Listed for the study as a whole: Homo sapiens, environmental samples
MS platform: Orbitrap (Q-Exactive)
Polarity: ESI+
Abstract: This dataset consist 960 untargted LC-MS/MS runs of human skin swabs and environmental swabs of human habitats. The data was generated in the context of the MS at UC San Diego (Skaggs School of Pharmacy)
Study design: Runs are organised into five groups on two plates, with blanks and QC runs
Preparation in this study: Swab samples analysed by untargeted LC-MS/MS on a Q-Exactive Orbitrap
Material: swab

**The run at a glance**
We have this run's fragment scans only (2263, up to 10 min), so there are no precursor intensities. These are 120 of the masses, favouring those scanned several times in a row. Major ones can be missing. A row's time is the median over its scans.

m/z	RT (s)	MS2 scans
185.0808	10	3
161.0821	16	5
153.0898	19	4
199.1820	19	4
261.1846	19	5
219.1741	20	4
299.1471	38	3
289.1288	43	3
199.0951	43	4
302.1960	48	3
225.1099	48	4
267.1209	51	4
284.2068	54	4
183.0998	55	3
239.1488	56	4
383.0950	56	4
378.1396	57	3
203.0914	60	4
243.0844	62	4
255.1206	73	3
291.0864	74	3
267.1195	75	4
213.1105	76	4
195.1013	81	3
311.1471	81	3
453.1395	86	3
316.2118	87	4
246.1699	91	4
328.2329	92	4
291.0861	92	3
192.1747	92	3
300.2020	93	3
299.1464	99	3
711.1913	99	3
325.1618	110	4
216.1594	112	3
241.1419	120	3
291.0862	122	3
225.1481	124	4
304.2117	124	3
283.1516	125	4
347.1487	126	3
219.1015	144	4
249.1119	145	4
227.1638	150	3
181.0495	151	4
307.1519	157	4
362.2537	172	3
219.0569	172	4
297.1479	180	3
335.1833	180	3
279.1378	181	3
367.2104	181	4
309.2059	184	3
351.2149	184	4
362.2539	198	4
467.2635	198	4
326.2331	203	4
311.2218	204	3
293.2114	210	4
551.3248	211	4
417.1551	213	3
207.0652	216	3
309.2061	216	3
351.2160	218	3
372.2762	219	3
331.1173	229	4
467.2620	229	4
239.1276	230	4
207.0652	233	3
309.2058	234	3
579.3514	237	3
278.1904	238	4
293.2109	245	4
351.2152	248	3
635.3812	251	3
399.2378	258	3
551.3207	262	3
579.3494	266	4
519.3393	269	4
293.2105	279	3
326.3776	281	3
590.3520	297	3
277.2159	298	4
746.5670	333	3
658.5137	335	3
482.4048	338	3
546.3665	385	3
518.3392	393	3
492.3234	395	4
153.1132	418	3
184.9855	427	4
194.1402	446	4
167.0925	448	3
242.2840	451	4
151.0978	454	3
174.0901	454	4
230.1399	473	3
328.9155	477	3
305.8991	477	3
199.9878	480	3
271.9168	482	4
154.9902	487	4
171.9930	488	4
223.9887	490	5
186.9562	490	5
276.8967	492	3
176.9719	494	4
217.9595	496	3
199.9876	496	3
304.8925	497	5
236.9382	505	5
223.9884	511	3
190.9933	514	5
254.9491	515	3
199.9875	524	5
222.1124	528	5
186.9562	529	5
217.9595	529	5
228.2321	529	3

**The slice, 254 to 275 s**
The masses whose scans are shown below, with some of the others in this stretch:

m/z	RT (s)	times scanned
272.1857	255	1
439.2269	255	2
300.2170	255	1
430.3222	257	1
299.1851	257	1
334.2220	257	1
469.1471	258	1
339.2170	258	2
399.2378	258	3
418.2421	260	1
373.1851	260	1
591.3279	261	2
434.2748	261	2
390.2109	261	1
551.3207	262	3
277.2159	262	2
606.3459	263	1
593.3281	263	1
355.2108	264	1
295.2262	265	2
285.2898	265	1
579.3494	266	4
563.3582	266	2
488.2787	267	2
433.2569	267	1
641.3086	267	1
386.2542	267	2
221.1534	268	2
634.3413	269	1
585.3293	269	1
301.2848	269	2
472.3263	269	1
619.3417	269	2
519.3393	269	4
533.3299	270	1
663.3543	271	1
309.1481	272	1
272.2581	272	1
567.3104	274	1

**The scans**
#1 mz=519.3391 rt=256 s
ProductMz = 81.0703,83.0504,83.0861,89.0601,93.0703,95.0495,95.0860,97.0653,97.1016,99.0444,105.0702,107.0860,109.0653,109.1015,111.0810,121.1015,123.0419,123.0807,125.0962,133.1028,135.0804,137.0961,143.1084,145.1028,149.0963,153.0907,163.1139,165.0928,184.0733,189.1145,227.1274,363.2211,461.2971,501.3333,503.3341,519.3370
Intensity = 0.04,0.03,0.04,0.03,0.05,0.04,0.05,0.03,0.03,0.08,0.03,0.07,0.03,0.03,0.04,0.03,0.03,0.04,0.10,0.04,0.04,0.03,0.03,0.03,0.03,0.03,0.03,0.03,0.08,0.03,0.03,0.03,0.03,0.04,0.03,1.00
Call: By mass alone: 149.0963 C10H13O+, 137.0961 C9H13O+, 135.0804 C9H11O+, 121.1015 C9H13+, 111.0810 C7H11O+, 109.1015 C8H13+, 109.0653 C7H9O+, 107.0860 C8H11+, 105.0702 C8H9+, 99.0444 C5H7O2+, 97.1016 C7H13+, 97.0653 C6H9O+, 95.0860 C7H11+, 95.0495 C6H7O+, 93.0703 C7H9+, 89.0601 C4H9O2+, 83.0861 C6H11+, 81.0703 C6H9+. Commonly read as 89.0601 (polyethylene glycol unit), though other structures fit.

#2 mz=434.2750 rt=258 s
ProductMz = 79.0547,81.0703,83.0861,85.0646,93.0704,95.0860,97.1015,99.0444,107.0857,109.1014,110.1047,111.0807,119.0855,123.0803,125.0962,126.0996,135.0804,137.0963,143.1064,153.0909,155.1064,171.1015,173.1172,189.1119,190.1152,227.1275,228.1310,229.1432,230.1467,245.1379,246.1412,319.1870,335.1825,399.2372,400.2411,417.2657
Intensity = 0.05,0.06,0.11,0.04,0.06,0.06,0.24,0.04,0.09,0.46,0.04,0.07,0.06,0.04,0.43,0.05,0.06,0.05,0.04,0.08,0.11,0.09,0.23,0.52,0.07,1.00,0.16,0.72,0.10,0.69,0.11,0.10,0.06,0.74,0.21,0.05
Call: Ion C21H40NO8+, likely [M+NH4]+ of C21H36O8; structure open.
Peak formulas, by exact mass:
79.0547: C6H7+
81.0703: C6H9+
83.0861: C6H11+
93.0704: C7H9+
95.0860: C7H11+
97.1015: C7H13+
107.0857: C8H11+
109.1014: C8H13+
111.0807: C7H11O+
119.0855: C9H11+
135.0804: C9H11O+
137.0963: C9H13O+
153.0909: C9H13O2+
155.1064: C9H15O2+
171.1015: C9H15O3+
173.1172: C9H17O3+
189.1119: C9H17O4+
227.1275: C12H19O4+
229.1432: C12H21O4+
245.1379: C12H21O5+ loss of C9H19NO3
399.2372: C21H35O7+ loss of H2O + NH3

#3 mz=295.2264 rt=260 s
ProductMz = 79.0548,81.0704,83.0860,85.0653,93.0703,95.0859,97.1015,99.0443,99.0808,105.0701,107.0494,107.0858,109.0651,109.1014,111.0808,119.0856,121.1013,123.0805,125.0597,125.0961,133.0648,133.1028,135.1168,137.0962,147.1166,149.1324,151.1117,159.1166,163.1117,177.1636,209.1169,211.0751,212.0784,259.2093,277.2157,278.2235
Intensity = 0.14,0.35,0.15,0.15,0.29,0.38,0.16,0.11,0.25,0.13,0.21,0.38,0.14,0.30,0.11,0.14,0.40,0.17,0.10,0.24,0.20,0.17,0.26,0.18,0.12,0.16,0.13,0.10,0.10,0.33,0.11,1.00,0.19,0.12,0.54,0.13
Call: Ion C18H31O3+, likely [M+H]+ of C18H30O3; structure open.
Peak formulas, by exact mass:
79.0548: C6H7+
81.0704: C6H9+
83.0860: C6H11+
85.0653: C5H9O+
93.0703: C7H9+
95.0859: C7H11+
97.1015: C7H13+ loss of C11H18O3
99.0443: C5H7O2+ loss of C13H24O
99.0808: C6H11O+ loss of C12H20O2
105.0701: C8H9+ loss of C10H22O3
107.0494: C7H7O+ loss of C11H24O2
107.0858: C8H11+ loss of C10H20O3
109.0651: C7H9O+ loss of C11H22O2
109.1014: C8H13+ loss of C10H18O3
111.0808: C7H11O+ loss of C11H20O2
119.0856: C9H11+ loss of C9H20O3
121.1013: C9H13+ loss of C9H18O3
125.0597: C7H9O2+ loss of C11H22O
133.0648: C9H9O+
135.1168: C10H15+ loss of C8H16O3
137.0962: C9H13O+ loss of C9H18O2
147.1166: C11H15+ loss of C7H16O3
149.1324: C11H17+ loss of C7H14O3
151.1117: C10H15O+ loss of C8H16O2
159.1166: C12H15+
163.1117: C11H15O+ loss of C7H16O2
177.1636: C13H21+ loss of C5H10O3
209.1169: C12H17O3+ loss of C6H14
277.2157: C18H29O2+ loss of H2O
278.2235: C18H30O2+•

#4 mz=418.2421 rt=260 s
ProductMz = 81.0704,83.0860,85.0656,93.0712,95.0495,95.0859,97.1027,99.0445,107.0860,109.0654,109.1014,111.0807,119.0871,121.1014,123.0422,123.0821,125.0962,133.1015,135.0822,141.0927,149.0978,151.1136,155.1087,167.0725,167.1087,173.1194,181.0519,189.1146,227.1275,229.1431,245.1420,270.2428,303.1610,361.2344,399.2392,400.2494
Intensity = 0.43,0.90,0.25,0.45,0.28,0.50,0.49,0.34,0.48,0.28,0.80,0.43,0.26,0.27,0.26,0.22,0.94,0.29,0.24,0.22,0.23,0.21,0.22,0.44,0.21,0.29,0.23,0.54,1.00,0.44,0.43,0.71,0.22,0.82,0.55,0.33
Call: By mass alone: 133.1015 C10H13+, 121.1014 C9H13+, 111.0807 C7H11O+, 109.1014 C8H13+, 109.0654 C7H9O+, 107.0860 C8H11+, 99.0445 C5H7O2+, 95.0859 C7H11+, 95.0495 C6H7O+, 83.0860 C6H11+, 81.0704 C6H9+. Formula candidates: C20H36NO8+ 0.11.

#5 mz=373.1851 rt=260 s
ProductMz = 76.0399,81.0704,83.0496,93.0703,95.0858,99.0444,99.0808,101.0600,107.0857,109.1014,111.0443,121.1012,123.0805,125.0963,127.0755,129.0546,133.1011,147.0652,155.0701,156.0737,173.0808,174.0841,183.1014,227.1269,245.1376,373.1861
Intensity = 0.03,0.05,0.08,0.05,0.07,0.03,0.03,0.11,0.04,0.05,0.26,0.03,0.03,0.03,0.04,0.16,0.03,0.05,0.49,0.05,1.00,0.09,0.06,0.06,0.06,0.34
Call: Ion C18H29O8+, likely [M+H]+ of C18H28O8; structure open.
Peak formulas, by exact mass:
81.0704: C6H9+
83.0496: C5H7O+
93.0703: C7H9+
95.0858: C7H11+
101.0600: C5H9O2+
109.1014: C8H13+
111.0443: C6H7O2+
127.0755: C7H11O2+
129.0546: C6H9O3+
147.0652: C6H11O4+
155.0701: C8H11O3+
173.0808: C8H13O4+
183.1014: C10H15O3+ loss of C8H14O5
227.1269: C12H19O4+ loss of C6H10O4
245.1376: C12H21O5+ loss of C6H8O3
373.1861: precursor
Chance of each structure for C18H28O8 [M+H]+:
O=C1CCCCC(=O)OCCOC(=O)CCCCC(=O)OCCCCO1 (in silico): 0.12
O=C1CCCCC(=O)OCCCCOC(=O)CCC(=O)OCCCCO1 (in silico): 0.03
other: 0.85

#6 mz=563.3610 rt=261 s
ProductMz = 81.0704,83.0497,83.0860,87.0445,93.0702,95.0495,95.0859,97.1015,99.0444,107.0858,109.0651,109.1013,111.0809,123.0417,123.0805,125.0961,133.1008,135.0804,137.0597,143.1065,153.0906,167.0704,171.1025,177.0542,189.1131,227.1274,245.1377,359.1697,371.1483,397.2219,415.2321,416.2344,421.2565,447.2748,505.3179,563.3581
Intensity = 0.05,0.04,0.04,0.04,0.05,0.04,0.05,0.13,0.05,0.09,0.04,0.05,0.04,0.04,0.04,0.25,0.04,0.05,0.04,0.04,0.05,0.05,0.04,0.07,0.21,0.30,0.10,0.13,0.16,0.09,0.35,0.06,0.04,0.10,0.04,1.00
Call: By mass alone: 143.1065 C8H15O2+, 135.0804 C9H11O+, 133.1008 C10H13+, 111.0809 C7H11O+, 109.1013 C8H13+, 109.0651 C7H9O+, 107.0858 C8H11+, 99.0444 C5H7O2+, 97.1015 C7H13+, 95.0859 C7H11+, 95.0495 C6H7O+, 93.0702 C7H9+, 87.0445 C4H7O2+, 83.0860 C6H11+, 83.0497 C5H7O+, 81.0704 C6H9+.

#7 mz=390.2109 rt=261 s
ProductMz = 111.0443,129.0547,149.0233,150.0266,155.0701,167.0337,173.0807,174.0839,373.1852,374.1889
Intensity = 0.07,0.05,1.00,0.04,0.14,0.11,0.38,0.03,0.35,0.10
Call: Appears at about the same time as scan 5, and together they fit one molecule, C18H28O8, as [M+H]+ there and [M+NH4]+ here. So this ion is probably C18H32NO8+.
Peak formulas, by exact mass:
111.0443: C6H7O2+
129.0547: C6H9O3+
149.0233: C8H5O3+
155.0701: C8H11O3+
167.0337: C8H7O4+
173.0807: C8H13O4+
373.1852: C18H29O8+ loss of NH3

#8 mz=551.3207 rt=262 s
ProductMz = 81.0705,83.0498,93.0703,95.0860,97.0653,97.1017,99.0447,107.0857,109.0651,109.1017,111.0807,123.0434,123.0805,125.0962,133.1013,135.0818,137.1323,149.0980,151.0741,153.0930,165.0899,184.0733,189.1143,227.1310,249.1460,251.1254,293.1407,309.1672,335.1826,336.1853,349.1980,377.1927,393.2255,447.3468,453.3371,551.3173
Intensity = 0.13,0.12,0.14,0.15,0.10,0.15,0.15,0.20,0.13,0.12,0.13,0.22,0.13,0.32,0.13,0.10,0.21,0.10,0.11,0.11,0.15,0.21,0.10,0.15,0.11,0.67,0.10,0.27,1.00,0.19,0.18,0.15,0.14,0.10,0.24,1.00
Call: By mass alone: 137.1323 C10H17+, 133.1013 C10H13+, 111.0807 C7H11O+, 109.1017 C8H13+, 109.0651 C7H9O+, 107.0857 C8H11+, 99.0447 C5H7O2+, 97.1017 C7H13+, 97.0653 C6H9O+, 95.0860 C7H11+, 93.0703 C7H9+, 83.0498 C5H7O+, 81.0705 C6H9+.

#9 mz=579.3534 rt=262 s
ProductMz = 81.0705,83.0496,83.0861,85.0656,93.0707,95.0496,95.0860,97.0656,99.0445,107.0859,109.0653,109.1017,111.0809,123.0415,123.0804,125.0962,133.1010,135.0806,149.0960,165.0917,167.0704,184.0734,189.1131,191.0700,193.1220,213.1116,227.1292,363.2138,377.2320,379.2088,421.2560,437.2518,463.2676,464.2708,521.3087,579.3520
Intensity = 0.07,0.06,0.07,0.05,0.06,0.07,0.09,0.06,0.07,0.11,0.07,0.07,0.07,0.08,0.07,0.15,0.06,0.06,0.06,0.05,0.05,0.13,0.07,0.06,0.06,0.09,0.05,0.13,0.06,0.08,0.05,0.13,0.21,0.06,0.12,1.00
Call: By mass alone: 165.0917 C10H13O2+, 149.0960 C10H13O+, 135.0806 C9H11O+, 133.1010 C10H13+, 111.0809 C7H11O+, 109.1017 C8H13+, 109.0653 C7H9O+, 107.0859 C8H11+, 99.0445 C5H7O2+, 95.0860 C7H11+, 95.0496 C6H7O+, 83.0861 C6H11+, 83.0496 C5H7O+, 81.0705 C6H9+.

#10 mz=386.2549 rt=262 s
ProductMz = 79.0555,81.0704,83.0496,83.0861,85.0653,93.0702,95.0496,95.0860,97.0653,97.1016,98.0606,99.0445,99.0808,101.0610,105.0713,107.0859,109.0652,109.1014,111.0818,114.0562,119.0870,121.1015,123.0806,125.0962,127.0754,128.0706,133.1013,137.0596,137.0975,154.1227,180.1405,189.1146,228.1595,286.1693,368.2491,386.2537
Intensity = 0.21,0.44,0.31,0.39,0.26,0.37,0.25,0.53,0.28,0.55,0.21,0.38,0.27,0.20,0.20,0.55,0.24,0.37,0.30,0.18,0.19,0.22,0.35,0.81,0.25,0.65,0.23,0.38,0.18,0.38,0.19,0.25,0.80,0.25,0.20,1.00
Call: Tentative composition C20H36NO6+. This scan alone may not settle the call.
Peak formulas, by exact mass:
81.0704: C6H9+
83.0496: C5H7O+
83.0861: C6H11+
85.0653: C5H9O+
93.0702: C7H9+
95.0496: C6H7O+
95.0860: C7H11+
97.0653: C6H9O+
97.1016: C7H13+
98.0606: C5H8NO+
99.0445: C5H7O2+
99.0808: C6H11O+
107.0859: C8H11+
109.0652: C7H9O+
109.1014: C8H13+
121.1015: C9H13+
127.0754: C7H11O2+
128.0706: C6H10NO2+
133.1013: C10H13+
137.0596: C8H9O2+
154.1227: C9H16NO+
189.1146: C12H15NO+•
228.1595: C12H22NO3+ loss of C8H14O3
386.2537: precursor

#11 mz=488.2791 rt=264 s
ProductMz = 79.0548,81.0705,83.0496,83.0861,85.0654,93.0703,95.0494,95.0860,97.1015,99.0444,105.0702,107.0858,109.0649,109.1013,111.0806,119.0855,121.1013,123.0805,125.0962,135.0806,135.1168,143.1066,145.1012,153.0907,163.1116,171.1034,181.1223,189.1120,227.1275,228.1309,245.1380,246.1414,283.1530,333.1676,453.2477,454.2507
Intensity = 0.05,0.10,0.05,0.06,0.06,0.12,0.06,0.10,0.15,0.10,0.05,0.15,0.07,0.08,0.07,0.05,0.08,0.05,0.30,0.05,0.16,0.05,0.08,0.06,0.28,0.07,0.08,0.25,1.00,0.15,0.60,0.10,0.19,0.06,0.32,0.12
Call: By mass alone: 163.1116 C11H15O+, 145.1012 C11H13+, 143.1066 C8H15O2+, 135.1168 C10H15+, 135.0806 C9H11O+, 121.1013 C9H13+, 119.0855 C9H11+, 111.0806 C7H11O+, 109.1013 C8H13+, 109.0649 C7H9O+, 107.0858 C8H11+, 105.0702 C8H9+, 99.0444 C5H7O2+, 97.1015 C7H13+, 95.0860 C7H11+, 95.0494 C6H7O+, 93.0703 C7H9+, 85.0654 C5H9O+, 83.0861 C6H11+, 83.0496 C5H7O+, 81.0705 C6H9+, 79.0548 C6H7+.

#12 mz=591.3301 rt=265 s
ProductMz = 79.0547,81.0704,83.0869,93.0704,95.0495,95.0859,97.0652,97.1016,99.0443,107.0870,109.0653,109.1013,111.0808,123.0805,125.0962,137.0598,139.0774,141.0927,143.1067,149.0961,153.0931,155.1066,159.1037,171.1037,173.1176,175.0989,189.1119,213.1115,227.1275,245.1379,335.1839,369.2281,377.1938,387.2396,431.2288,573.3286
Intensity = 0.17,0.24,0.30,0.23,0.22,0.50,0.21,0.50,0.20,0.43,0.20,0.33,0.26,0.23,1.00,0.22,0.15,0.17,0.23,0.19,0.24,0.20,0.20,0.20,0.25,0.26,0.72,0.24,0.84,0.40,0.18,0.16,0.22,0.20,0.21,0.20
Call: By mass alone: 173.1176 C9H17O3+, 155.1066 C9H15O2+, 149.0961 C10H13O+, 143.1067 C8H15O2+, 111.0808 C7H11O+, 109.1013 C8H13+, 109.0653 C7H9O+, 99.0443 C5H7O2+, 97.1016 C7H13+, 97.0652 C6H9O+, 95.0859 C7H11+, 95.0495 C6H7O+, 93.0704 C7H9+, 81.0704 C6H9+, 79.0547 C6H7+.

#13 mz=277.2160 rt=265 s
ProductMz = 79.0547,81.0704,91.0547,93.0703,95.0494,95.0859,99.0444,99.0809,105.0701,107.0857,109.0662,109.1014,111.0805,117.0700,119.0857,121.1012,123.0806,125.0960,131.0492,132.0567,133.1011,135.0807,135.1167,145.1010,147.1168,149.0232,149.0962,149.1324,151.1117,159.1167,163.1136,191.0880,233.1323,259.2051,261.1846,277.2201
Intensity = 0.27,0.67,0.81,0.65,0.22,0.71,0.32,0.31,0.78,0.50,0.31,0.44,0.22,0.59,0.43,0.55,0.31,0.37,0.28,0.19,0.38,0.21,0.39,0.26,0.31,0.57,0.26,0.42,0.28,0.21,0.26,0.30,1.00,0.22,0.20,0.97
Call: Appears at about the same time as scan 3, and together they fit one molecule, C18H30O3, as [M+H]+ there and [M+H-H2O]+ here. So this ion is probably C18H29O2+.
Peak formulas, by exact mass:
79.0547: C6H7+ loss of C12H22O2
81.0704: C6H9+ loss of C12H20O2
91.0547: C7H7+ loss of C11H22O2
93.0703: C7H9+ loss of C11H20O2
95.0494: C6H7O+ loss of C12H22O
95.0859: C7H11+ loss of C11H18O2
99.0444: C5H7O2+ loss of C13H22
99.0809: C6H11O+ loss of C12H18O
105.0701: C8H9+ loss of C10H20O2
107.0857: C8H11+ loss of C10H18O2
109.1014: C8H13+ loss of C10H16O2
111.0805: C7H11O+ loss of C11H18O
117.0700: C9H9+ loss of C9H20O2
119.0857: C9H11+ loss of C9H18O2
121.1012: C9H13+ loss of C9H16O2
131.0492: C9H7O+
132.0567: C9H8O+•
133.1011: C10H13+ loss of C8H16O2
135.0807: C9H11O+ loss of C9H18O
135.1167: C10H15+ loss of C8H14O2
145.1010: C11H13+ loss of C7H16O2
147.1168: C11H15+ loss of C7H14O2
149.0962: C10H13O+ loss of C8H16O
149.1324: C11H17+ loss of C7H12O2
151.1117: C10H15O+ loss of C8H14O
159.1167: C12H15+ loss of C6H14O2
259.2051: C18H27O+ loss of H2O
261.1846: C17H25O2+ loss of CH4

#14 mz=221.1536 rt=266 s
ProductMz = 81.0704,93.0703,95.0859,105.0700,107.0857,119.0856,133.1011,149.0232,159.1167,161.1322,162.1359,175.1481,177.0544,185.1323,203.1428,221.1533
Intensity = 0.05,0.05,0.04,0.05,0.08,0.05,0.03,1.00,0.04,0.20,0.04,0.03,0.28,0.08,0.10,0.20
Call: Ion C14H21O2+, likely [M+H]+ of C14H20O2; structure open. Some main peaks are unassigned, so the spectrum may be mixed.

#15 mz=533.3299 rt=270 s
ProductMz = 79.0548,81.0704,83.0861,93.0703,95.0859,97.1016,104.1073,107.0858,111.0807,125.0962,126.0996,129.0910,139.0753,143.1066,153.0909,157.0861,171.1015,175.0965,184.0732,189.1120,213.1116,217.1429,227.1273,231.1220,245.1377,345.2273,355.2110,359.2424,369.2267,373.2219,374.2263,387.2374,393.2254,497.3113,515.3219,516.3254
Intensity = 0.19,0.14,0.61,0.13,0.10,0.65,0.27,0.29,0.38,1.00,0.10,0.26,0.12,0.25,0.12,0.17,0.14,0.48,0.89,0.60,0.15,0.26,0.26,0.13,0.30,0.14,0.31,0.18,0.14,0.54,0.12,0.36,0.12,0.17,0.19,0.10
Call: By mass alone: 171.1015 C9H15O3+, 157.0861 C8H13O3+, 143.1066 C8H15O2+, 129.0910 C7H13O2+, 111.0807 C7H11O+, 107.0858 C8H11+, 104.1073 C5H14NO+, 97.1016 C7H13+, 95.0859 C7H11+, 93.0703 C7H9+, 83.0861 C6H11+, 81.0704 C6H9+, 79.0548 C6H7+. Commonly read as 104.1073 (choline), though other structures fit.

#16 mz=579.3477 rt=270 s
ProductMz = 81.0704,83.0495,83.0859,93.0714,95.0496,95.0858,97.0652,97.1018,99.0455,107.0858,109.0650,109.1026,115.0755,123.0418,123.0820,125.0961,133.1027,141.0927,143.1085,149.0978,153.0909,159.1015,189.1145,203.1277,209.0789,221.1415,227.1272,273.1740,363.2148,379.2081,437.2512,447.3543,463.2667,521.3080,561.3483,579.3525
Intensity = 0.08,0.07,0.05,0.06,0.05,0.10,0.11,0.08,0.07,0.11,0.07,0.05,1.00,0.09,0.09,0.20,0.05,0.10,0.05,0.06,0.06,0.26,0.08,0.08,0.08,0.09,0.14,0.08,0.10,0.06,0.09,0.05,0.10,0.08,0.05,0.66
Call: Tentative composition C30H52NaO9+. Another ion of the same compound would help confirm this.
Peak formulas, by exact mass:
81.0704: C6H9+
83.0495: C5H7O+
83.0859: C6H11+
95.0496: C6H7O+
95.0858: C7H11+
97.0652: C6H9O+
97.1018: C7H13+
107.0858: C8H11+
109.0650: C7H9O+
115.0755: C6H11O2+
123.0418: C5H8NaO2+
153.0909: C9H13O2+
159.1015: C8H15O3+
203.1277: C10H19O4+
209.0789: C9H14NaO4+
227.1272: C12H19O4+
363.2148: C19H32NaO5+
379.2081: C19H32NaO6+
437.2512: C22H38NaO7+ loss of C8H14O2
463.2667: C24H40NaO7+ loss of C6H12O2
521.3080: C27H46NaO8+ loss of C3H6O
579.3525: precursor

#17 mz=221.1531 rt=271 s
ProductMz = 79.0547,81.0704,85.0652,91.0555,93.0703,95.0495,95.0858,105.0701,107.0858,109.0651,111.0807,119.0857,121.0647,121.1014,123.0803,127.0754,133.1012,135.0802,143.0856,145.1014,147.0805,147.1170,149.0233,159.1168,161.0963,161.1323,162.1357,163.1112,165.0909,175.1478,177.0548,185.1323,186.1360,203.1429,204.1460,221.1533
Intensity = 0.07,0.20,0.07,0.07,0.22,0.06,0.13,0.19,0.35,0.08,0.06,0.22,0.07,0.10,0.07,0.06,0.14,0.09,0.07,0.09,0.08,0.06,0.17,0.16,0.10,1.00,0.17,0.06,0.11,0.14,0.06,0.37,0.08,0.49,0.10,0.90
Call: Ion C14H21O2+, likely [M+H]+ of C14H20O2; structure open.
Peak formulas, by exact mass:
79.0547: C6H7+ loss of C8H14O2
81.0704: C6H9+ loss of C8H12O2
85.0652: C5H9O+ loss of C9H12O
93.0703: C7H9+ loss of C7H12O2
95.0495: C6H7O+ loss of C8H14O
95.0858: C7H11+ loss of C7H10O2
105.0701: C8H9+ loss of C6H12O2
107.0858: C8H11+ loss of C6H10O2
109.0651: C7H9O+ loss of C7H12O
111.0807: C7H11O+ loss of C7H10O
119.0857: C9H11+ loss of C5H10O2
121.0647: C8H9O+ loss of C6H12O
121.1014: C9H13+ loss of C5H8O2
127.0754: C7H11O2+ loss of C7H10
133.1012: C10H13+ loss of C4H8O2
135.0802: C9H11O+ loss of C5H10O
143.0856: C11H11+
145.1014: C11H13+ loss of C3H8O2
147.0805: C10H11O+ loss of C4H10O
147.1170: C11H15+ loss of C3H6O2
159.1168: C12H15+ loss of C2H6O2
161.0963: C11H13O+ loss of C3H8O
161.1323: C12H17+ loss of C2H4O2
163.1112: C11H15O+ loss of C3H6O
165.0909: C10H13O2+ loss of C4H8
175.1478: C13H19+ loss of CH2O2
185.1323: C14H17+ loss of 2 H2O
203.1429: C14H19O+ loss of H2O
221.1533: precursor

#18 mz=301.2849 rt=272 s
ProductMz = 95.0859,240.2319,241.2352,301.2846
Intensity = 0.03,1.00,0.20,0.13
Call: [M+H]+ of C17H36N2O2; probably lauramidopropyl dimethylamine oxide, CCCCCCCCCCCC(=O)NCCC[N+](C)(C)[O-] or a near isomer. Class: Fatty Acyls.
Peak formulas, by exact mass:
240.2319: C15H30NO+ loss of C2H7NO
301.2846: precursor

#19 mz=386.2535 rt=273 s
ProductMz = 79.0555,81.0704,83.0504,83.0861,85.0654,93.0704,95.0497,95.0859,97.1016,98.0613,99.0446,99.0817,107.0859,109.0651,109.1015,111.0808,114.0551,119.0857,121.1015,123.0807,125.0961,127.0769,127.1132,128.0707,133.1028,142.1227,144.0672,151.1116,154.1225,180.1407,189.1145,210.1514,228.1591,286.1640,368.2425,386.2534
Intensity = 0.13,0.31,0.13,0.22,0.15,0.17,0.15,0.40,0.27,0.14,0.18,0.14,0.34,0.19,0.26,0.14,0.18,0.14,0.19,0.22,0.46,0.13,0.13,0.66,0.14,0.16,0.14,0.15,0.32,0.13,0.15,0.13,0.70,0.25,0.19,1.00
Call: Ion C20H36NO6+, likely [M+H]+ of C20H35NO6; structure open. This scan alone may not settle the call.
Peak formulas, by exact mass:
81.0704: C6H9+
83.0861: C6H11+
85.0654: C5H9O+
93.0704: C7H9+
95.0497: C6H7O+
95.0859: C7H11+
97.1016: C7H13+
99.0446: C5H7O2+
107.0859: C8H11+
109.0651: C7H9O+
109.1015: C8H13+
111.0808: C7H11O+
114.0551: C5H8NO2+
119.0857: C9H11+
121.1015: C9H13+
128.0707: C6H10NO2+
142.1227: C8H16NO+
151.1116: C10H15O+
154.1225: C9H16NO+
189.1145: C12H15NO+•
228.1591: C12H22NO3+ loss of C8H14O3
286.1640: C14H24NO5+ loss of C6H12O
368.2425: C20H34NO5+ loss of H2O
386.2534: precursor

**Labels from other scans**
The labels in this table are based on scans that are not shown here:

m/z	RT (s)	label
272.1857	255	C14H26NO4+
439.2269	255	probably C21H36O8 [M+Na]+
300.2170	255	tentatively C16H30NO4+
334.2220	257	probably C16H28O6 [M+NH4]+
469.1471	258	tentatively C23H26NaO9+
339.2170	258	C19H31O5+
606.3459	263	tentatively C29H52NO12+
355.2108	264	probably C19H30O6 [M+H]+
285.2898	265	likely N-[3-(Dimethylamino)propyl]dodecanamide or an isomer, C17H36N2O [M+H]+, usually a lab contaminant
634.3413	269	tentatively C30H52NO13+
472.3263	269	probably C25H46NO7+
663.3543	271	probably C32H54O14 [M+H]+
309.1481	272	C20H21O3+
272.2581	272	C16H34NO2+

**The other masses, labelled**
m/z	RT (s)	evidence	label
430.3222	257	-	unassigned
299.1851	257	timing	probably [M+H-H2O]+ of the molecule that gives 334.2220 (C16H28O6)
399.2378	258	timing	probably [M+H-H2O]+ of the molecule that gives 434.2748 (C21H36O8)
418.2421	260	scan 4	unassigned
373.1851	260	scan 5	probably C18H28O8 [M+H]+
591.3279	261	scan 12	unassigned
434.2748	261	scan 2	probably C21H36O8 [M+NH4]+
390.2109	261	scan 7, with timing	probably [M+NH4]+ of the molecule that gives 373.1851 (C18H28O8)
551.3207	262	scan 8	unassigned
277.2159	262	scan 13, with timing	probably [M+H-H2O]+ of the molecule that gives 295.2262 (C18H30O3)
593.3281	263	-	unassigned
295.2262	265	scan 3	probably C18H30O3 [M+H]+
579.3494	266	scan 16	tentatively C30H52NaO9+
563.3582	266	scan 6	unassigned
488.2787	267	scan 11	unassigned
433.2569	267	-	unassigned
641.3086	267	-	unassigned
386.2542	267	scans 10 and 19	probably C20H35NO6 [M+H]+
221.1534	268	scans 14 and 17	probably C14H20O2 [M+H]+ (the spectrum may be mixed)
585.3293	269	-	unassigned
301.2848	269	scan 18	likely lauramidopropyl dimethylamine oxide or an isomer, C17H36N2O2 [M+H]+, usually a lab contaminant
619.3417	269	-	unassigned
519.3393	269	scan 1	unassigned
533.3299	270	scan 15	unassigned
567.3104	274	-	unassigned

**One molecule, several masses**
- At 257 s, 2 masses probably come from one molecule, C16H28O6: 334.2220 [M+NH4]+ and 299.1851 [M+H-H2O]+.
- At 260 s, 2 masses probably come from one molecule, C18H28O8: 373.1851 [M+H]+ and 390.2109 [M+NH4]+.
- At 261 s, 2 masses probably come from one molecule, C21H36O8: 434.2748 [M+NH4]+ and 399.2378 [M+H-H2O]+.
- At 265 s, 2 masses probably come from one molecule, C18H30O3: 295.2262 [M+H]+ and 277.2159 [M+H-H2O]+.